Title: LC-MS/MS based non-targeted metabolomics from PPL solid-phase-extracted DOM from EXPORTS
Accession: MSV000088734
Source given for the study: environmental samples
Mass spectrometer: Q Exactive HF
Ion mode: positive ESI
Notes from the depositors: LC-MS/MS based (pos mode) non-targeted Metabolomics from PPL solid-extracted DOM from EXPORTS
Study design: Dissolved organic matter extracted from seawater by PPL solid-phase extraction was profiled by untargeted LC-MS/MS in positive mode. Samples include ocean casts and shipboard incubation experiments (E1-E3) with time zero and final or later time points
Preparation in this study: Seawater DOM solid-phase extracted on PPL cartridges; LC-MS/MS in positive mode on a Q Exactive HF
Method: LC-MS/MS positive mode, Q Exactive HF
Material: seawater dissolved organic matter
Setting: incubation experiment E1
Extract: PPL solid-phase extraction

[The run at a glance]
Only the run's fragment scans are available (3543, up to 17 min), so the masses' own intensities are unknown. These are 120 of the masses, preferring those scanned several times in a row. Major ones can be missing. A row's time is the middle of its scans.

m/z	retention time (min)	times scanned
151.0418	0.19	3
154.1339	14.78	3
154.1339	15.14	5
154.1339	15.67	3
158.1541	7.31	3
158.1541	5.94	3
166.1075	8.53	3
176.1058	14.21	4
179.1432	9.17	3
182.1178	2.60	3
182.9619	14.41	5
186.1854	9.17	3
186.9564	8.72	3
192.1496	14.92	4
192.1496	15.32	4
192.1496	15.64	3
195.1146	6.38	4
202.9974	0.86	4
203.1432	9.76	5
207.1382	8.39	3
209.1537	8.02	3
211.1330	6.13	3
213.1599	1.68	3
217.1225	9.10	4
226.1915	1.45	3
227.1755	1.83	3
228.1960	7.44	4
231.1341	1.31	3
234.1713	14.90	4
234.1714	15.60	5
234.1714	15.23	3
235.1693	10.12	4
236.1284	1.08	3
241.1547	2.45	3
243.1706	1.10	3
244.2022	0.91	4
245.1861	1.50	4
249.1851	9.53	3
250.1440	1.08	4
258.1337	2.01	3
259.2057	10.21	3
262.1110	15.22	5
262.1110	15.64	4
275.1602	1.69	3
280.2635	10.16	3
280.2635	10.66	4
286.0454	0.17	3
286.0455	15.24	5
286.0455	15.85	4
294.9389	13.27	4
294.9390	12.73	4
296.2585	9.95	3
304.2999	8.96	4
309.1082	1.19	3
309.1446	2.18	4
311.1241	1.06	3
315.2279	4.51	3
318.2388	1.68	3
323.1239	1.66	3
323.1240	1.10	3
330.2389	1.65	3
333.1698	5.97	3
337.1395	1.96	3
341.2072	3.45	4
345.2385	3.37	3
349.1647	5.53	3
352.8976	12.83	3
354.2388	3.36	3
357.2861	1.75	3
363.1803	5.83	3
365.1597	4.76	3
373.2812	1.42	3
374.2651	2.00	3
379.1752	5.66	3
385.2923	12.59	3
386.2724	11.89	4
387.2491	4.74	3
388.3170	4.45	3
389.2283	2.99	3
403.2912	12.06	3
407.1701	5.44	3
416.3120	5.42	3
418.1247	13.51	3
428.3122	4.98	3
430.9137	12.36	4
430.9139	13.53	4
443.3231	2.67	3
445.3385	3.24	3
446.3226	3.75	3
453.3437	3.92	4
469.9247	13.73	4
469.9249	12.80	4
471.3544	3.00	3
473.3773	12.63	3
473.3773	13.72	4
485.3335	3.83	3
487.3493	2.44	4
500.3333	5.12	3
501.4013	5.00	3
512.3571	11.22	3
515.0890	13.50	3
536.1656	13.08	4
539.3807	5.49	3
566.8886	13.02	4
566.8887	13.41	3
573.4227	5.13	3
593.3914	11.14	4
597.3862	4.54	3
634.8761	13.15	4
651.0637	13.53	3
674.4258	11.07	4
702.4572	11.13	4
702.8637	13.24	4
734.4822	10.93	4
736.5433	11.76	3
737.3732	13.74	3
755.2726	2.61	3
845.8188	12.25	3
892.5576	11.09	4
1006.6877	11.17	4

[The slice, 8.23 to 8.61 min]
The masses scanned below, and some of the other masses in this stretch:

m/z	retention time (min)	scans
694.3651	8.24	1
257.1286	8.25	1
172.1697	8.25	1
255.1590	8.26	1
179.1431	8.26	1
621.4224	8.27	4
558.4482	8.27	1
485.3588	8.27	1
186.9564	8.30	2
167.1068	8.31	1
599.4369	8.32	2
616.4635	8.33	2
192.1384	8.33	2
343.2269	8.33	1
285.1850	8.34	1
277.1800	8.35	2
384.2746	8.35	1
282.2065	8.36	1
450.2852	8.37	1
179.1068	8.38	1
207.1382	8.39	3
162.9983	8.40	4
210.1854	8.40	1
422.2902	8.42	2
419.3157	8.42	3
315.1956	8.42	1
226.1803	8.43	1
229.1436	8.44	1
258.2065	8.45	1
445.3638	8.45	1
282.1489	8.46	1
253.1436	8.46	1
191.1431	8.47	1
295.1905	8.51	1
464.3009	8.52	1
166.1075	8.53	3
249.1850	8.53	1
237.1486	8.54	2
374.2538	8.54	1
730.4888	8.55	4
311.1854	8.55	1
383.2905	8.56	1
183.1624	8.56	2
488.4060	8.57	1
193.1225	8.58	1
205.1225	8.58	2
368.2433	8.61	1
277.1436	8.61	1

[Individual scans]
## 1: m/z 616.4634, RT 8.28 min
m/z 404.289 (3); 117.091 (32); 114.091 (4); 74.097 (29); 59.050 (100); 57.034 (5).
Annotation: Composition C30H66NO11+; not identified further. Estimated probability 0.97. Class: Organooxygen compounds.
Peak formulas, by exact mass:
57.034 C3H5O+
59.050 C3H7O+
117.091 C6H13O2+

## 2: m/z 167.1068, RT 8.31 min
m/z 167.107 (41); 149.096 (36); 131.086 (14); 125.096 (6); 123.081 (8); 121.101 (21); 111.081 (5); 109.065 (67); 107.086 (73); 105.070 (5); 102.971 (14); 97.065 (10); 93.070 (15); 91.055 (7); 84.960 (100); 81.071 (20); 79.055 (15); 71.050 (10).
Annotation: C10H15O2+; most likely C10H14O2 as [M+H]+. No structure assigned. Estimated probability 0.82.
Peak formulas, by exact mass:
71.050 C4H7O+ (C6H8O lost)
79.055 C6H7+ (C4H8O2 lost)
81.071 C6H9+ (C4H6O2 lost)
91.055 C7H7+ (C3H8O2 lost)
93.070 C7H9+ (C3H6O2 lost)
97.065 C6H9O+ (C4H6O lost)
105.070 C8H9+ (C2H6O2 lost)
107.086 C8H11+ (C2H4O2 lost)
109.065 C7H9O+ (C3H6O lost)
111.081 C7H11O+ (C3H4O lost)
121.101 C9H13+ (CH2O2 lost)
123.081 C8H11O+ (C2H4O lost)
125.096 C8H13O+ (C2H2O lost)
131.086 C10H11+ (2 H2O lost)
149.096 C10H13O+ (H2O lost)
167.107 C10H15O2+ (precursor)

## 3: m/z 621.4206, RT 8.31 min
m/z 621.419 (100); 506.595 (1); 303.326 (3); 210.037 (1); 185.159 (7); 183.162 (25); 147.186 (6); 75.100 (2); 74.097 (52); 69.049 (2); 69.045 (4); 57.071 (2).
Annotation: Tentative composition C30H62NaO11+. Another ion of the same compound would help confirm this.

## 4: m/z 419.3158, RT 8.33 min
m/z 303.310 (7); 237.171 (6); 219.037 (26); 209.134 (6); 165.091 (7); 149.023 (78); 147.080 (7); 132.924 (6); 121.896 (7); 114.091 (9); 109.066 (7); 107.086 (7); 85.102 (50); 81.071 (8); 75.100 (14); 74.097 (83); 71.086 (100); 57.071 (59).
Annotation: C26H43O4+; most likely C26H42O4 as [M+H]+. No structure assigned. Estimated probability 0.90. Class: Benzene and substituted derivatives.
Peak formulas, by exact mass:
57.071 C4H9+
71.086 C5H11+
81.071 C6H9+
85.102 C6H13+
107.086 C8H11+
109.066 C7H9O+
147.080 C10H11O+
149.023 C8H5O3+
165.091 C10H13O2+
209.134 C16H17+

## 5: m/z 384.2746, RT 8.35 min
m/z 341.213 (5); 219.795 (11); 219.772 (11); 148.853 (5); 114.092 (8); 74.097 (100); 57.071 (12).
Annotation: Composition C21H38NO5+; not identified further. Estimated probability 0.95.
Peak formulas, by exact mass:
57.071 C4H9+
74.097 C4H12N+
114.092 C6H12NO+

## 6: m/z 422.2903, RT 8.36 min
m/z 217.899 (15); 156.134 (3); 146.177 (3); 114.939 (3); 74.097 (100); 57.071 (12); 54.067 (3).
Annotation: Tentative composition C24H40NO5+. This scan alone may not settle the call. Estimated probability 0.85.
Peak formulas, by exact mass:
57.071 C4H9+
74.097 C4H12N+

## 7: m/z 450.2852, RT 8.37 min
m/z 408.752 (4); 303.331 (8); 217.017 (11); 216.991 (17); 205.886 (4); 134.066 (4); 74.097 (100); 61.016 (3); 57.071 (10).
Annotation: Tentative composition C25H40NO6+. This scan alone may not settle the call. Estimated probability 0.74.
Peak formulas, by exact mass:
57.071 C4H9+

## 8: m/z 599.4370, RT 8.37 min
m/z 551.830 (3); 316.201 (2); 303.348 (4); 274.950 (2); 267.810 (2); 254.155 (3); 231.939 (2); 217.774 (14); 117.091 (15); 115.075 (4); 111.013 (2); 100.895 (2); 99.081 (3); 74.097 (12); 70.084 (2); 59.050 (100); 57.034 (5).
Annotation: [M+H]+ of C30H62O11; a weak lead is PPG (10), CC(O)COC(C)COC(C)COC(C)COC(C)COC(C)COC(C)COC(C)COC(C)COC(C)CO or something close to it. Another ion of the same compound would help confirm this. Estimated probability 0.56.
Peak formulas, by exact mass:
57.034 C3H5O+
59.050 C3H7O+
115.075 C6H11O2+
117.091 C6H13O2+

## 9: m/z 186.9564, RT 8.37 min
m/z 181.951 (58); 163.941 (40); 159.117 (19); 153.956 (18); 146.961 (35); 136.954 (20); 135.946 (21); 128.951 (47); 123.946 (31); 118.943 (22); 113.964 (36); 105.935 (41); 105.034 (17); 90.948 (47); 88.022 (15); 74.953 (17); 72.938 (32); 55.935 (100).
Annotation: Reads as inorganic or metal-containing ion. Estimated probability 0.80.

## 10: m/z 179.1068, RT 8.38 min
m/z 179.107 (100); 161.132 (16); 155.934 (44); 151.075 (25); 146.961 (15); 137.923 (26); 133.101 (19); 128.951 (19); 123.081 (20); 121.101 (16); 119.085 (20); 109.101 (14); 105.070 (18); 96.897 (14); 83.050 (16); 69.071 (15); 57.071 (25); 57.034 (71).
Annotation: Composition C11H15O2+; not identified further. Estimated probability 1.00.
Peak formulas, by exact mass:
57.034 C3H5O+ (C8H10O lost)
57.071 C4H9+ (C7H6O2 lost)
69.071 C5H9+ (C6H6O2 lost)
83.050 C5H7O+ (C6H8O lost)
105.070 C8H9+ (C3H6O2 lost)
109.101 C8H13+ (C3H2O2 lost)
119.085 C9H11+ (C2H4O2 lost)
121.101 C9H13+ (C2H2O2 lost)
123.081 C8H11O+ (C3H4O lost)
133.101 C10H13+ (CH2O2 lost)
179.107 C11H15O2+ (precursor)

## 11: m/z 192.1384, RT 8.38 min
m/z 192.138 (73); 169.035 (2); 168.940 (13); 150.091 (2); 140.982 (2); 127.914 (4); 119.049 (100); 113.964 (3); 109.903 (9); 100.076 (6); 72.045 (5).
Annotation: Composition C12H18NO+; not identified further. Estimated probability 1.00.
Peak formulas, by exact mass:
72.045 C3H6NO+ (C9H12 lost)
100.076 C5H10NO+ (C7H8 lost)
119.049 C8H7O+ (C4H11N lost)
192.138 C12H18NO+ (precursor)

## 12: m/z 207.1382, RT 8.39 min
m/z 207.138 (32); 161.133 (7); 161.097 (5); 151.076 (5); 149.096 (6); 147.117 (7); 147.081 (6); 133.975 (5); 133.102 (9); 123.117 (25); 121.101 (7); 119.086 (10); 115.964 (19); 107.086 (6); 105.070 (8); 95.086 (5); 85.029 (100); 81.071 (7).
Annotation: Composition C13H19O2+; not identified further. Estimated probability 1.00.
Peak formulas, by exact mass:
81.071 C6H9+ (C7H10O2 lost)
85.029 C4H5O2+ (C9H14 lost)
95.086 C7H11+ (C6H8O2 lost)
105.070 C8H9+ (C5H10O2 lost)
107.086 C8H11+ (C5H8O2 lost)
119.086 C9H11+ (C4H8O2 lost)
121.101 C9H13+ (C4H6O2 lost)
123.117 C9H15+ (C4H4O2 lost)
133.102 C10H13+ (C3H6O2 lost)
147.081 C10H11O+ (C3H8O lost)
147.117 C11H15+ (C2H4O2 lost)
149.096 C10H13O+ (C3H6O lost)
151.076 C9H11O2+ (C4H8 lost)
161.097 C11H13O+ (C2H6O lost)
161.133 C12H17+ (CH2O2 lost)
207.138 C13H19O2+ (precursor)

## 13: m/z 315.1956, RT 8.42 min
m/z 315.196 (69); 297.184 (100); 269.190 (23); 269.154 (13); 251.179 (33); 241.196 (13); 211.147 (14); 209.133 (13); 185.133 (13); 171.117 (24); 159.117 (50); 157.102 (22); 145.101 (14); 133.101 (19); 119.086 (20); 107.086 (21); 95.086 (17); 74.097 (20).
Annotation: Composition C20H27O3+; not identified further. Estimated probability 1.00.
Peak formulas, by exact mass:
95.086 C7H11+
107.086 C8H11+
119.086 C9H11+ (C11H16O3 lost)
133.101 C10H13+ (C10H14O3 lost)
145.101 C11H13+ (C9H14O3 lost)
157.102 C12H13+ (C8H14O3 lost)
159.117 C12H15+ (C8H12O3 lost)
171.117 C13H15+ (C7H12O3 lost)
185.133 C14H17+ (C6H10O3 lost)
209.133 C16H17+ (C4H10O3 lost)
241.196 C18H25+ (C2H2O3 lost)
269.154 C18H21O2+ (C2H6O lost)
269.190 C19H25O+ (CH2O2 lost)
315.196 C20H27O3+ (precursor)

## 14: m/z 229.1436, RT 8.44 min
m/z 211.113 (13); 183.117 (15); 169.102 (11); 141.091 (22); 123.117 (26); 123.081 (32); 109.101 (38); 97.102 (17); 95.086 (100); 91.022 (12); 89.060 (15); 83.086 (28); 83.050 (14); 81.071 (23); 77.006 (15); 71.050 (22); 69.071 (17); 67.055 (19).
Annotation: C12H21O4+; most likely C12H20O4 as [M+H]+. No structure assigned. Estimated probability 0.92.
Peak formulas, by exact mass:
67.055 C5H7+ (C7H14O4 lost)
69.071 C5H9+ (C7H12O4 lost)
71.050 C4H7O+ (C8H14O3 lost)
81.071 C6H9+ (C6H12O4 lost)
83.050 C5H7O+ (C7H14O3 lost)
83.086 C6H11+ (C6H10O4 lost)
89.060 C4H9O2+ (C8H12O2 lost)
95.086 C7H11+ (C5H10O4 lost)
97.102 C7H13+ (C5H8O4 lost)
109.101 C8H13+ (C4H8O4 lost)
123.081 C8H11O+ (C4H10O3 lost)
123.117 C9H15+ (C3H6O4 lost)
141.091 C8H13O2+ (C4H8O2 lost)

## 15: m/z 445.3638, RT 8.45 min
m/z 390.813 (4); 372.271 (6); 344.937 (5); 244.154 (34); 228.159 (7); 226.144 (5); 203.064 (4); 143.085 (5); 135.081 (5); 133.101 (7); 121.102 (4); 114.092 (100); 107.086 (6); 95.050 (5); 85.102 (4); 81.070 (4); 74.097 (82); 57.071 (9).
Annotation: Fragments with one fitting formula: 133.101 C10H13+, 114.092 C6H12NO+, 107.086 C8H11+, 74.097 C4H12N+.

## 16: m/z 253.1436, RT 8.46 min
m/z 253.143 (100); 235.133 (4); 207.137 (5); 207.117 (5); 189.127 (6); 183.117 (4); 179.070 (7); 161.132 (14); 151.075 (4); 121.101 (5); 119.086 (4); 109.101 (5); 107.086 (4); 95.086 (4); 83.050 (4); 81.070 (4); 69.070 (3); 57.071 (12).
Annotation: C14H21O4+; most likely C14H20O4 as [M+H]+. No structure assigned. Estimated probability 0.83.
Possible structures for C14H20O4 [M+H]+ (probability):
44% CC(C)=CCCC1=CCC(C(=O)O)C(C(=O)O)C1
5% CCC(C)C(=O)C1=C(O)C(C)=C(O)C(C)(C)C1=O
51% something else
Peak formulas, by exact mass:
57.071 C4H9+ (C10H12O4 lost)
69.070 C5H9+ (C9H12O4 lost)
81.070 C6H9+ (C8H12O4 lost)
83.050 C5H7O+ (C9H14O3 lost)
95.086 C7H11+ (C7H10O4 lost)
107.086 C8H11+ (C6H10O4 lost)
109.101 C8H13+ (C6H8O4 lost)
119.086 C9H11+ (C5H10O4 lost)
121.101 C9H13+ (C5H8O4 lost)
151.075 C9H11O2+ (C5H10O2 lost)
161.132 C12H17+ (C2H4O4 lost)
189.127 C13H17O+ (CH2O2 + H2O lost)
235.133 C14H19O3+ (H2O lost)
253.143 C14H21O4+ (precursor)

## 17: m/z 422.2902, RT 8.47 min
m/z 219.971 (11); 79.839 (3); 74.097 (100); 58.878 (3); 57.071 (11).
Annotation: Tentative composition C24H40NO5+. Estimated probability 0.85.
Peak formulas, by exact mass:
57.071 C4H9+
74.097 C4H12N+

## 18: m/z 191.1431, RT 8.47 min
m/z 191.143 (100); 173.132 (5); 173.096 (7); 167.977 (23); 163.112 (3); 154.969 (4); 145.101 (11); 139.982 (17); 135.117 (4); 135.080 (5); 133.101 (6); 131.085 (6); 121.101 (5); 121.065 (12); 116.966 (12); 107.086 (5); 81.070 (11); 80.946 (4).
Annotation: Composition C13H19O+; not identified further. Estimated probability 0.98.
Peak formulas, by exact mass:
81.070 C6H9+ (C7H10O lost)
107.086 C8H11+ (C5H8O lost)
121.065 C8H9O+ (C5H10 lost)
121.101 C9H13+ (C4H6O lost)
131.085 C10H11+ (C3H8O lost)
133.101 C10H13+ (C3H6O lost)
135.080 C9H11O+ (C4H8 lost)
135.117 C10H15+ (C3H4O lost)
145.101 C11H13+ (C2H6O lost)
163.112 C11H15O+ (C2H4 lost)
173.132 C13H17+ (H2O lost)
191.143 C13H19O+ (precursor)

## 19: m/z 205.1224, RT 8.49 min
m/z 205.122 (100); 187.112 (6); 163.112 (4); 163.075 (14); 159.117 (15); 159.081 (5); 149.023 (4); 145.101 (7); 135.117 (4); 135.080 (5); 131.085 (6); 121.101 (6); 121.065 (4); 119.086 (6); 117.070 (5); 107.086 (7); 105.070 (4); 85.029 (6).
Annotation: Composition C13H17O2+; not identified further. Estimated probability 1.00.
Peak formulas, by exact mass:
85.029 C4H5O2+ (C9H12 lost)
105.070 C8H9+ (C5H8O2 lost)
107.086 C8H11+ (C5H6O2 lost)
117.070 C9H9+ (C4H8O2 lost)
119.086 C9H11+ (C4H6O2 lost)
121.065 C8H9O+ (C5H8O lost)
121.101 C9H13+ (C4H4O2 lost)
131.085 C10H11+ (C3H6O2 lost)
135.080 C9H11O+ (C4H6O lost)
135.117 C10H15+ (C3H2O2 lost)
145.101 C11H13+ (C2H4O2 lost)
159.081 C11H11O+ (C2H6O lost)
159.117 C12H15+ (CH2O2 lost)
163.075 C10H11O2+ (C3H6 lost)
163.112 C11H15O+ (C2H2O lost)
187.112 C13H15O+ (H2O lost)
205.122 C13H17O2+ (precursor)

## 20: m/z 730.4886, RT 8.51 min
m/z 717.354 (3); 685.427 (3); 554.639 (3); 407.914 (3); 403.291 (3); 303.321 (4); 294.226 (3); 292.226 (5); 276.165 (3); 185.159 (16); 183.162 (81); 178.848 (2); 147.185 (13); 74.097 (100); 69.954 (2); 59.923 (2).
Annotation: Formula candidates: C42H68NO9+ 0.32. Fragments with one fitting formula: 74.097 C4H12N+.

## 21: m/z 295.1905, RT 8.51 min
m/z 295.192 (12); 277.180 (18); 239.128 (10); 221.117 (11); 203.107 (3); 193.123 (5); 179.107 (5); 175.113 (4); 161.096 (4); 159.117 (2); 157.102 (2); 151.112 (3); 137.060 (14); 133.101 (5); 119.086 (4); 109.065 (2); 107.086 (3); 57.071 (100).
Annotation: [M+H]+ of C17H26O4; a weak lead is CC(C)(C)C1=CC(O)(CCC(=O)O)C=C(C(C)(C)C)C1=O or something close to it. Estimated probability 0.57.
Possible structures for C17H26O4 [M+H]+ (probability):
25% CC(C)(C)C1=CC(O)(CCC(=O)O)C=C(C(C)(C)C)C1=O
75% something else
Peak formulas, by exact mass:
57.071 C4H9+
119.086 C9H11+ (C8H16O4 lost)
133.101 C10H13+ (C7H14O4 lost)
137.060 C8H9O2+ (C9H18O2 lost)
179.107 C11H15O2+ (C6H12O2 lost)
193.123 C12H17O2+ (C5H10O2 lost)
221.117 C13H17O3+ (C4H10O lost)
277.180 C17H25O3+ (H2O lost)
295.192 C17H27O4+ (precursor)

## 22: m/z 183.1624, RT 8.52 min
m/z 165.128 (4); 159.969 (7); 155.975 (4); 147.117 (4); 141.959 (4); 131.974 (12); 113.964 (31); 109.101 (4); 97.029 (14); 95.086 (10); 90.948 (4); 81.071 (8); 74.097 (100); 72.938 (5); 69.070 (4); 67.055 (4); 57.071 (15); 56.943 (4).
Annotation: Fragments with one fitting formula: 74.097 C4H12N+.

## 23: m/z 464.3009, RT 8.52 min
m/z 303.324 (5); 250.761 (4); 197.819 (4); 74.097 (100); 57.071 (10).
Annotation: Tentative composition C26H42NO6+. This scan alone may not settle the call. Estimated probability 0.83.
Peak formulas, by exact mass:
57.071 C4H9+
74.097 C4H12N+

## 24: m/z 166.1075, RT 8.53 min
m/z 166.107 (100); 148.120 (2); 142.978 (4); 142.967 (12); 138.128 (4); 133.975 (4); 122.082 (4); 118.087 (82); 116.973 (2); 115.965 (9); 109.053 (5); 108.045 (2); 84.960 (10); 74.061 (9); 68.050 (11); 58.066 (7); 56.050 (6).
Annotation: Composition C6H16NO4+; not identified further. Estimated probability 0.93.
Possible structures for C6H15NO4 [M+H]+ (probability):
48% 2-hydroxy-N,N-bis(2-hydroxyethyl)ethanamine oxide, [O-][N+](CCO)(CCO)CCO
52% something else
Peak formulas, by exact mass:
56.050 C3H6N+
58.066 C3H8N+ (C3H8O4 lost)
68.050 C4H6N+
74.061 C3H8NO+ (C3H8O3 lost)
118.087 C5H12NO2+ (CH4O2 lost)
122.082 C4H12NO3+ (C2H4O lost)
166.107 C6H16NO4+ (precursor)

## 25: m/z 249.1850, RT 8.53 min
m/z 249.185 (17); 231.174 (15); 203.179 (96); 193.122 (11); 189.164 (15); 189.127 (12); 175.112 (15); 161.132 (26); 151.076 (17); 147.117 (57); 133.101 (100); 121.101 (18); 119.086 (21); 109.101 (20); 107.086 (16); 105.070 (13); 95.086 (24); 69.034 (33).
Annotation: C16H25O2+; most likely C16H24O2 as [M+H]+. No structure assigned. Estimated probability 0.85.
Peak formulas, by exact mass:
69.034 C4H5O+ (C12H20O lost)
95.086 C7H11+ (C9H14O2 lost)
105.070 C8H9+ (C8H16O2 lost)
107.086 C8H11+ (C8H14O2 lost)
109.101 C8H13+ (C8H12O2 lost)
119.086 C9H11+ (C7H14O2 lost)
121.101 C9H13+ (C7H12O2 lost)
133.101 C10H13+ (C6H12O2 lost)
147.117 C11H15+ (C5H10O2 lost)
151.076 C9H11O2+ (C7H14 lost)
161.132 C12H17+ (C4H8O2 lost)
175.112 C12H15O+ (C4H10O lost)
189.127 C13H17O+ (C3H8O lost)
189.164 C14H21+ (C2H4O2 lost)
203.179 C15H23+ (CH2O2 lost)
231.174 C16H23O+ (H2O lost)
249.185 C16H25O2+ (precursor)

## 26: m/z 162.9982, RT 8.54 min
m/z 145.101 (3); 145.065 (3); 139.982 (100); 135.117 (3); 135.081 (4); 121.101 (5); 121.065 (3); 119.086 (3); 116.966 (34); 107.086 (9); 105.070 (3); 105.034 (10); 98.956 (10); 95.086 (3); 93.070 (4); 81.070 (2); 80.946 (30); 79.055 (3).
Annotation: Reads as inorganic or metal-containing ion. This scan alone may not settle the call. Estimated probability 0.78.

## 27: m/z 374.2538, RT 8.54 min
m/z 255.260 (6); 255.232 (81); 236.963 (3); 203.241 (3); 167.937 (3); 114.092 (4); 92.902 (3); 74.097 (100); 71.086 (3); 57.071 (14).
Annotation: Tentative composition C19H36NO6+. Estimated probability 0.82.
Peak formulas, by exact mass:
57.071 C4H9+
74.097 C4H12N+

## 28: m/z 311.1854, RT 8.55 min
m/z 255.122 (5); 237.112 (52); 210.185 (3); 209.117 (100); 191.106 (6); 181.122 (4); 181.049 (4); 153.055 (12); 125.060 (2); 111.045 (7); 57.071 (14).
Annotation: C17H27O5+; most likely C17H26O5 as [M+H]+. No structure assigned. Estimated probability 0.89.
Peak formulas, by exact mass:
57.071 C4H9+
111.045 C6H7O2+
153.055 C8H9O3+ (C9H18O2 lost)
181.049 C9H9O4+ (C8H18O lost)
191.106 C12H15O2+ (C5H12O3 lost)
209.117 C12H17O3+ (C5H10O2 lost)
237.112 C13H17O4+ (C4H10O lost)

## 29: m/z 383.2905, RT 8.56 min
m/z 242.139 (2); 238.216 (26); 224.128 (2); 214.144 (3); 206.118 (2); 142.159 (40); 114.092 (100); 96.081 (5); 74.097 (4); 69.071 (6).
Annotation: Tentative composition C21H39N2O4+. Estimated probability 0.55.
Peak formulas, by exact mass:
69.071 C5H9+
96.081 C6H10N+
114.092 C6H12NO+
142.159 C9H20N+
238.216 C15H28NO+ (C6H11NO3 lost)

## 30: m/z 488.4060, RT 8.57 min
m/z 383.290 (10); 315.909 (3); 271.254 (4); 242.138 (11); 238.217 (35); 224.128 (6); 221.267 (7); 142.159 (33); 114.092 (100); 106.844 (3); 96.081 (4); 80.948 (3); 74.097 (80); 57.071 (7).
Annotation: Formula candidates: C26H54N3O5+ 0.69. Top candidate: [M+H]+ of C26H53N3O5. If C26H54N3O5+: assigned ions: 238.217 C15H28NO+, 224.128 C12H18NO3+, 142.159 C9H20N+, 114.092 C6H12NO+, 74.097 C4H12N+, 57.071 C4H9+.

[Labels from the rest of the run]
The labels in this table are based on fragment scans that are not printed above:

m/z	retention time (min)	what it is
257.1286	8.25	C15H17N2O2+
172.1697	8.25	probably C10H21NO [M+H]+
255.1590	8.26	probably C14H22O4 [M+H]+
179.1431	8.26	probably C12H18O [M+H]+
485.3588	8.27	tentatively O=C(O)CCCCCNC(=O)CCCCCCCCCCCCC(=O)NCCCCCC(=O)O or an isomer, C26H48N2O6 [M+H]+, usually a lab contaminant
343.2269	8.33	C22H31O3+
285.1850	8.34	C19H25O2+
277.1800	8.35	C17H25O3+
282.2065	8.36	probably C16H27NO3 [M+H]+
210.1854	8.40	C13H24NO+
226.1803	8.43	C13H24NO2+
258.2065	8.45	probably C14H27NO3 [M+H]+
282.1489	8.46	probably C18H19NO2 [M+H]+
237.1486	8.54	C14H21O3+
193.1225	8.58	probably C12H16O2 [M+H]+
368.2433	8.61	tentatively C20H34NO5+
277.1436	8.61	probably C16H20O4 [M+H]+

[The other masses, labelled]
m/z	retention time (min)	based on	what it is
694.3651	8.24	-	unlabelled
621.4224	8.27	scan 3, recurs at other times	tentatively C30H62NaO11+ (perhaps background, or a peak's tail)
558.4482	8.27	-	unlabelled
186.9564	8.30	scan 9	probably an inorganic or metal-containing ion
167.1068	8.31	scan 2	probably C10H14O2 [M+H]+
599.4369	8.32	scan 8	tentatively PPG (10) or an isomer, C30H62O11 [M+H]+, usually a lab contaminant
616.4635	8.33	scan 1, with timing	probably [M+NH4]+ of the molecule that gives 599.4369 (tentatively PPG (10) or an isomer), usually a lab contaminant
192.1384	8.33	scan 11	C12H18NO+
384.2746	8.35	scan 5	C21H38NO5+
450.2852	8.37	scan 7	tentatively C25H40NO6+
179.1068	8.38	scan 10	C11H15O2+
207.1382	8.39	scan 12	C13H19O2+
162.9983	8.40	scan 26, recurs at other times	probably an inorganic or metal-containing ion (perhaps background, or a peak's tail)
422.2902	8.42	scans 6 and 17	tentatively C24H40NO5+
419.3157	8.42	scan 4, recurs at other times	probably C26H42O4 [M+H]+ (perhaps background, or a peak's tail)
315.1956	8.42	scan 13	C20H27O3+
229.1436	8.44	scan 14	probably C12H20O4 [M+H]+
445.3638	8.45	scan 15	unlabelled
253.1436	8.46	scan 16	probably C14H20O4 [M+H]+
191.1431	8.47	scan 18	C13H19O+
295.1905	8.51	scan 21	tentatively CC(C)(C)C1=CC(O)(CCC(=O)O)C=C(C(C)(C)C)C1=O or an isomer, C17H26O4 [M+H]+, usually a lab contaminant
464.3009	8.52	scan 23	tentatively C26H42NO6+
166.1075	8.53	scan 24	C6H16NO4+
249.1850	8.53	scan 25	probably C16H24O2 [M+H]+
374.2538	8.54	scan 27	tentatively C19H36NO6+
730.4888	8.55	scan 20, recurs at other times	unlabelled (perhaps background, or a peak's tail)
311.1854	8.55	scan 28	probably C17H26O5 [M+H]+
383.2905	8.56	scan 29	tentatively C21H39N2O4+
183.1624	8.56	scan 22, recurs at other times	unlabelled (perhaps background, or a peak's tail)
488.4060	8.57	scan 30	unlabelled
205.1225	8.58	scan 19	C13H17O2+

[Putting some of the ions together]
- At 8.32 min, 2 masses probably come from one molecule, tentatively PPG (10) or an isomer (C30H62O11), usually a lab contaminant: 599.4369 [M+H]+ and 616.4635 [M+NH4]+.